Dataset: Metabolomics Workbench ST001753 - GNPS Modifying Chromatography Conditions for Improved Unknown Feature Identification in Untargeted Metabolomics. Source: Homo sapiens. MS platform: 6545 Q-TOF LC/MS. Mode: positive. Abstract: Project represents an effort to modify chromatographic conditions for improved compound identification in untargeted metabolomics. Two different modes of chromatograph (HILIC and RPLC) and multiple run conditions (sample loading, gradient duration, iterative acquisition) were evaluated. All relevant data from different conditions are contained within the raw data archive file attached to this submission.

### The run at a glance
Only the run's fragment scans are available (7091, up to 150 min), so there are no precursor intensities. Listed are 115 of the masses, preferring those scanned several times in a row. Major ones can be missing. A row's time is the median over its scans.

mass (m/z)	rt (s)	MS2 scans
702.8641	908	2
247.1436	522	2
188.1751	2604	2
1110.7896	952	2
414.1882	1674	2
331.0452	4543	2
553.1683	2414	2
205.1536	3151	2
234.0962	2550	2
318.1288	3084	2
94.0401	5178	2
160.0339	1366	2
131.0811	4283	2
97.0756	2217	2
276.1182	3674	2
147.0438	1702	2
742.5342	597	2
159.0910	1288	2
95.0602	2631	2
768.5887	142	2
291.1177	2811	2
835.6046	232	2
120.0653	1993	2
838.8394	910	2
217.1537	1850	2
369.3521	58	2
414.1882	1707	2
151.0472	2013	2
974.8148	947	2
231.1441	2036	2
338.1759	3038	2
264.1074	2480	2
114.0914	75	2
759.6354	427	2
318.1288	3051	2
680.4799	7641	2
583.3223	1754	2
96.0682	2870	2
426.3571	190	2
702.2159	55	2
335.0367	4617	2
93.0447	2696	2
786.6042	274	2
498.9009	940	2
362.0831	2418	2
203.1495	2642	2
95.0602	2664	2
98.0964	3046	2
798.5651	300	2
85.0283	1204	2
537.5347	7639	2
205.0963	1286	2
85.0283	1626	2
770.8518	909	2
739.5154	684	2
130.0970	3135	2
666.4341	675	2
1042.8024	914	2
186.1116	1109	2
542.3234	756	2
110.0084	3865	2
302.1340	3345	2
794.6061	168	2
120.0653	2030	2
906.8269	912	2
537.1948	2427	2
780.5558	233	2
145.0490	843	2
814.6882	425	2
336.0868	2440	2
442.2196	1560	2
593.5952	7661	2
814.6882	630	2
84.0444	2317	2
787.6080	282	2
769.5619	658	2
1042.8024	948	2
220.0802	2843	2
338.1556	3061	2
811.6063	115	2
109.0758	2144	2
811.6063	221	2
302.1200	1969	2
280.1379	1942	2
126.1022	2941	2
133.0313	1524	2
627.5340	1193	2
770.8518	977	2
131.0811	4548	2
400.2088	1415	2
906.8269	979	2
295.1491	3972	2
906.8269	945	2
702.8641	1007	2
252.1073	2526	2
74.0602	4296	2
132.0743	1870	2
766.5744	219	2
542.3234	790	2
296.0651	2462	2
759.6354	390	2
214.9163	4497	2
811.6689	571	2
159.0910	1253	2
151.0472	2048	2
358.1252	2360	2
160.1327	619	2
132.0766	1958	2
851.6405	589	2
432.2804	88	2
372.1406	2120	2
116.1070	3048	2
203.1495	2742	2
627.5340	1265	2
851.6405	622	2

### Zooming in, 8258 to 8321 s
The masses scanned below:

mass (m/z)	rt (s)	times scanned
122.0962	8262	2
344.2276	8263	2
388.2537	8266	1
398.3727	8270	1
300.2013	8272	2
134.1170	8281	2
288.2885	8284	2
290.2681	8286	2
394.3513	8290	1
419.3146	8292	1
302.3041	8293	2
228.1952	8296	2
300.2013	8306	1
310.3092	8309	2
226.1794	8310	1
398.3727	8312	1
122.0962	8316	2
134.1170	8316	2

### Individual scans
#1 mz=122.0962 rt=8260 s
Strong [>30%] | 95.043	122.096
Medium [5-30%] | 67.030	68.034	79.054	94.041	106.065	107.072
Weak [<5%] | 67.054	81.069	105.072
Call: Likely formula C8H11N ([M+H]+, ion C8H12N+).

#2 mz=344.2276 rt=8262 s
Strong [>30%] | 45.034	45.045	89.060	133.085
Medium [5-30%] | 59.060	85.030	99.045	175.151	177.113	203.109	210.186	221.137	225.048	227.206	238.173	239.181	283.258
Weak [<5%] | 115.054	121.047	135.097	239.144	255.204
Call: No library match. No confident formula. By mass alone: 99.045 C5H7O2+, 89.060 C4H9O2+, 59.060 C2H7N2+, 45.034 C2H5O+. Commonly read as 89.060 (polyethylene glycol unit), though other structures fit.

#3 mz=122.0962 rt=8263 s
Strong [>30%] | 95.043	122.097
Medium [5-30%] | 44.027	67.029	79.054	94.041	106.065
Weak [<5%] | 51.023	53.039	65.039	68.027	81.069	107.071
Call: Likely formula C8H11N ([M+H]+, ion C8H12N+).

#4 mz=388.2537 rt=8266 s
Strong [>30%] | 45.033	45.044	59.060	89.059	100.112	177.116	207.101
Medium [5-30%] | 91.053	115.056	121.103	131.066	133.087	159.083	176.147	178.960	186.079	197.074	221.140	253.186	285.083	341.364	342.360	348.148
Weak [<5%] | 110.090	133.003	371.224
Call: Ion formula probably C16H38NO9+.
Annotated peaks: m/z 45.033 C2H5O+ | m/z 89.059 C4H9O2+ | m/z 91.053 C7H7+ | m/z 133.087 C6H13O3+ | m/z 177.116 C11H15NO+• | m/z 207.101 C12H15O3+

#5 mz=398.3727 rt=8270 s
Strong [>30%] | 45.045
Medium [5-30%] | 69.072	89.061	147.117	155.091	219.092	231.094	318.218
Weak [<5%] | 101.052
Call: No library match. Formula candidates: C23H48N3O2+, score 0.25. By mass alone: 147.117 C11H15+, 89.061 C4H9O2+.

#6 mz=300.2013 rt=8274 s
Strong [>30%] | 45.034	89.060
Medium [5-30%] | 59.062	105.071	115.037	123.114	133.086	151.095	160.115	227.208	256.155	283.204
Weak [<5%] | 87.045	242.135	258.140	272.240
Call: [M+NH4]+ of C12H26O7, probably Hexaethylene glycol, OCCOCCOCCOCCOCCOCCO.
Annotated peaks: m/z 45.034 C2H5O+ | m/z 87.045 C4H7O2+ | m/z 89.060 C4H9O2+ | m/z 105.071 C8H9+ | m/z 133.086 C6H13O3+
Structure candidates for C12H26O7 [M+NH4]+, most likely first: Hexaethylene glycol, OCCOCCOCCOCCOCCOCCO: 88% | not listed: 12%

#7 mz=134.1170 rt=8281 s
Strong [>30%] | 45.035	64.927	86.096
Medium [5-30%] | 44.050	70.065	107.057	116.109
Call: Likely formula C6H15NO2 ([M+H]+, ion C6H16NO2+).
Annotated peaks: m/z 44.050 C2H6N+ (C4H10O2 lost) | m/z 45.035 C2H5O+ (C4H11NO lost) | m/z 70.065 C4H8N+ | m/z 86.096 C5H12N+ (CH4O2 lost)

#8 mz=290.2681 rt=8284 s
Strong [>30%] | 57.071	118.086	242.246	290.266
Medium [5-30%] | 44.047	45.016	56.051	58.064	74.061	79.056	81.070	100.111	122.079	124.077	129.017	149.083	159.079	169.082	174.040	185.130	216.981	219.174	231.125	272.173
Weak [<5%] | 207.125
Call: Likely formula C16H35NO3 ([M+H]+, ion C16H36NO3+).
Annotated peaks: m/z 57.071 C4H9+ | m/z 58.064 C3H8N+ | m/z 74.061 C3H8NO+ | m/z 81.070 C6H9+ | m/z 100.111 C6H14N+ | m/z 118.086 C5H12NO2+ | m/z 242.246 C15H32NO+ (CH4O2 lost) | m/z 290.266 precursor
Structure candidates, most likely first: 16-hydroxypalmitic acid, O=C(O)CCCCCCCCCCCCCCCO as [M+NH4]+: 13% | N,N-bis(2-hydroxyethyl)dodecan-1-amine oxide, CCCCCCCCCCCC[N+]([O-])(CCO)CCO as [M+H]+: 3% | not listed: 84%

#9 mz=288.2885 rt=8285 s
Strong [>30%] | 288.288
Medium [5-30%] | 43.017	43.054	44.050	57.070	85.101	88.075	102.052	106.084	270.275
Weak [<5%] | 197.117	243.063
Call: Ion formula C17H38NO2+; adduct and structure open.
Annotated peaks: m/z 43.017 C2H3O+ | m/z 43.054 C3H7+ | m/z 57.070 C4H9+ | m/z 85.101 C6H13+ | m/z 288.288 precursor

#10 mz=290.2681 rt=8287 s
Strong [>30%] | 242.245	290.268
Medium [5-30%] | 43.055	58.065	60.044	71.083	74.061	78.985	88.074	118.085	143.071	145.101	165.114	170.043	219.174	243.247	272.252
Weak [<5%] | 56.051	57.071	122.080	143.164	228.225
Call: Likely formula C16H35NO3 ([M+H]+, ion C16H36NO3+).

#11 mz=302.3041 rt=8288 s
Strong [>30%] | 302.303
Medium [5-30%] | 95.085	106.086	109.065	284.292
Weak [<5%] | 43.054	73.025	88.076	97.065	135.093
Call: Ion formula C18H40NO2+; adduct and structure open. Likely class: Fatty Acyls.
Annotated peaks: m/z 43.054 C3H7+ | m/z 95.085 C7H11+ | m/z 97.065 C6H9O+ | m/z 302.303 precursor

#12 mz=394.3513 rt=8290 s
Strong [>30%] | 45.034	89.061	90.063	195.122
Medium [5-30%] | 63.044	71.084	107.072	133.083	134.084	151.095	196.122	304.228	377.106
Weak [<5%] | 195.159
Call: Ion formula C21H48NO5+; adduct and structure open. Likely class: Organooxygen compounds.
Annotated peaks: m/z 45.034 C2H5O+ | m/z 63.044 C2H7O2+ | m/z 71.084 C5H11+ | m/z 195.122 C8H19O5+

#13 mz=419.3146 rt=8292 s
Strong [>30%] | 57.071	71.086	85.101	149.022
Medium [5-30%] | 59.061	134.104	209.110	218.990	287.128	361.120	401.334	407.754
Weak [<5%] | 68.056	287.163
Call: Ion formula probably C26H43O4+. This spectrum alone may not be enough to confirm it.

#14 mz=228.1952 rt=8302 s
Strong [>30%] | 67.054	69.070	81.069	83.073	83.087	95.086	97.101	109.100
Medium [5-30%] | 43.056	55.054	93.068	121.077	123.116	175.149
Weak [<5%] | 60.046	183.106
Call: Likely formula C13H25NO2 ([M+H]+, ion C13H26NO2+).
Annotated peaks: m/z 55.054 C4H7+ | m/z 67.054 C5H7+ | m/z 69.070 C5H9+ | m/z 81.069 C6H9+ | m/z 83.087 C6H11+ | m/z 95.086 C7H11+ | m/z 97.101 C7H13+ | m/z 123.116 C9H15+ | m/z 175.149 C13H19+ (2 H2O + NH3 lost)

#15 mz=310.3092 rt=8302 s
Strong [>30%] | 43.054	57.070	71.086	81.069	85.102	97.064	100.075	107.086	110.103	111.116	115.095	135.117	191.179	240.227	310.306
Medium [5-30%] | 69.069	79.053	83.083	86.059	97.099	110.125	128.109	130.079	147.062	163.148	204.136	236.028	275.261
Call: Likely formula C20H39NO ([M+H]+, ion C20H40NO+).
Annotated peaks: m/z 43.054 C3H7+ | m/z 57.070 C4H9+ | m/z 69.069 C5H9+ | m/z 71.086 C5H11+ | m/z 81.069 C6H9+ | m/z 85.102 C6H13+ | m/z 86.059 C4H8NO+ | m/z 97.064 C6H9O+ | m/z 100.075 C5H10NO+ | m/z 107.086 C8H11+ | m/z 111.116 C8H15+ | m/z 135.117 C10H15+ | m/z 163.148 C12H19+

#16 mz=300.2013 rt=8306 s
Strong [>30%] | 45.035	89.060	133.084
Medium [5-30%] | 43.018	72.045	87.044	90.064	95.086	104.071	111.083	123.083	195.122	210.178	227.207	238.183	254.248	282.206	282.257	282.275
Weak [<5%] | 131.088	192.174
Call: [M+NH4]+ of C12H26O7, probably Hexaethylene glycol, OCCOCCOCCOCCOCCOCCO.
Annotated peaks: m/z 43.018 C2H3O+ | m/z 45.035 C2H5O+ | m/z 87.044 C4H7O2+ | m/z 89.060 C4H9O2+ | m/z 95.086 C7H11+ | m/z 195.122 C8H19O5+
Structure candidates for C12H26O7 [M+NH4]+, most likely first: Hexaethylene glycol, OCCOCCOCCOCCOCCOCCO: 86% | not listed: 14%

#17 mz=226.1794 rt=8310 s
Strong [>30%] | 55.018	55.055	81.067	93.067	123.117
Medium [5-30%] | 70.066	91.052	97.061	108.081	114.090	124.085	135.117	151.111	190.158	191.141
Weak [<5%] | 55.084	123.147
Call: Ion formula probably C13H24NO2+.
Annotated peaks: m/z 55.018 C3H3O+ | m/z 55.055 C4H7+ | m/z 70.066 C4H8N+ | m/z 108.081 C7H10N+ | m/z 114.090 C6H12NO+ | m/z 123.117 C9H15+ | m/z 135.117 C10H15+ (C3H9NO2 lost) | m/z 151.111 C10H15O+ (C3H9NO lost) | m/z 190.158 C13H20N+ (2 H2O lost)

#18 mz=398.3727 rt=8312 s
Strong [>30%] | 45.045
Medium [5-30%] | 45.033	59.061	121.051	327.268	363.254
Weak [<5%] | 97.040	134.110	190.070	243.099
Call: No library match. Formula candidates: C23H48N3O2+, score 0.29. By mass alone: 59.061 C2H7N2+, 45.033 C2H5O+.

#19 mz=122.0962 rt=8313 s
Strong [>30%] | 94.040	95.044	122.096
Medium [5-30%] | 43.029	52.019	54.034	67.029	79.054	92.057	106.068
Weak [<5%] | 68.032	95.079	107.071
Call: Ion formula probably C8H12N+. This spectrum alone may not be enough to confirm it.

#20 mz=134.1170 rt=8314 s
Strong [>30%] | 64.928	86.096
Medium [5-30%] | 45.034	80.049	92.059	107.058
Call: Ion formula probably C6H16NO2+. This spectrum alone may not be enough to confirm it.
Annotated peaks: m/z 45.034 C2H5O+ (C4H11NO lost) | m/z 86.096 C5H12N+ (CH4O2 lost)

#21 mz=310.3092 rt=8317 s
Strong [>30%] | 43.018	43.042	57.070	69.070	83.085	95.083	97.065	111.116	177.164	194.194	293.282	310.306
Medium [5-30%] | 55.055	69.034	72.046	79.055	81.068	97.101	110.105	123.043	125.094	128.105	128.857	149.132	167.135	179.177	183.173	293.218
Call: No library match. Formula candidates: C20H40NO+, score 0.67. The first would be C20H39NO as [M+H]+. Assuming C20H40NO+: assigned product ions: 293.282 C20H37O+, 183.173 C12H23O+, 149.132 C11H17+, 111.116 C8H15+, 97.101 C7H13+, 97.065 C6H9O+, 83.085 C6H11+, 79.055 C6H7+, 69.070 C5H9+, 69.034 C4H5O+, 57.070 C4H9+, 55.055 C4H7+, 43.018 C2H3O+. Mass differences fit NH3 to 293.282.

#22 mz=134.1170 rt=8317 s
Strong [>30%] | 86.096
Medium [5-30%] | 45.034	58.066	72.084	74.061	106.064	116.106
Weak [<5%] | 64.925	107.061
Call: Likely formula C6H15NO2 ([M+H]+, ion C6H16NO2+).
Annotated peaks: m/z 45.034 C2H5O+ (C4H11NO lost) | m/z 58.066 C3H8N+ (C3H8O2 lost) | m/z 74.061 C3H8NO+ (C3H8O lost) | m/z 86.096 C5H12N+ (CH4O2 lost) | m/z 116.106 C6H14NO+ (H2O lost)

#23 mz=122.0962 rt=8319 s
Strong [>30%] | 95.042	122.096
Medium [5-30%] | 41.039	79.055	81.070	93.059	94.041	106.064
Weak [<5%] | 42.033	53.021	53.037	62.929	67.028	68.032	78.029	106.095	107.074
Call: Likely formula C8H11N ([M+H]+, ion C8H12N+).

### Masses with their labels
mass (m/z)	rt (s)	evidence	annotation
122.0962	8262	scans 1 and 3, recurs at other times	probably C8H11N [M+H]+ (perhaps background, or a peak's tail)
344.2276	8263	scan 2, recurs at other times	unlabelled (perhaps background, or a peak's tail)
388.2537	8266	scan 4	tentatively C16H38NO9+
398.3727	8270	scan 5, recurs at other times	unlabelled (perhaps background, or a peak's tail)
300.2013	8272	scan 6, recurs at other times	likely Hexaethylene glycol, C12H26O7 [M+NH4]+, usually a lab contaminant (perhaps background, or a peak's tail)
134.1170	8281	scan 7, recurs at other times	probably C6H15NO2 [M+H]+ (perhaps background, or a peak's tail)
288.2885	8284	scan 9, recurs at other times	C17H38NO2+ (perhaps background, or a peak's tail)
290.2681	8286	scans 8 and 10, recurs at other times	probably C16H35NO3 [M+H]+ (perhaps background, or a peak's tail)
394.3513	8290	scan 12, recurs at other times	C21H48NO5+ (perhaps background, or a peak's tail)
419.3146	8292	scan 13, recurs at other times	tentatively C26H43O4+ (perhaps background, or a peak's tail)
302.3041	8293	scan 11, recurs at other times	C18H40NO2+ (perhaps background, or a peak's tail)
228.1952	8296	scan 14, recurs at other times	probably C13H25NO2 [M+H]+ (perhaps background, or a peak's tail)
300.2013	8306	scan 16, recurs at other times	likely Hexaethylene glycol, C12H26O7 [M+NH4]+, usually a lab contaminant (perhaps background, or a peak's tail)
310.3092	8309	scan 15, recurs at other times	probably C20H39NO [M+H]+ (perhaps background, or a peak's tail)
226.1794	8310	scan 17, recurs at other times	tentatively C13H24NO2+ (perhaps background, or a peak's tail)
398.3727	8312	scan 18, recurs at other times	unlabelled (perhaps background, or a peak's tail)
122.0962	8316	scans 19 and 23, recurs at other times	probably C8H11N [M+H]+ (perhaps background, or a peak's tail)
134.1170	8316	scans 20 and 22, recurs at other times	probably C6H15NO2 [M+H]+ (perhaps background, or a peak's tail)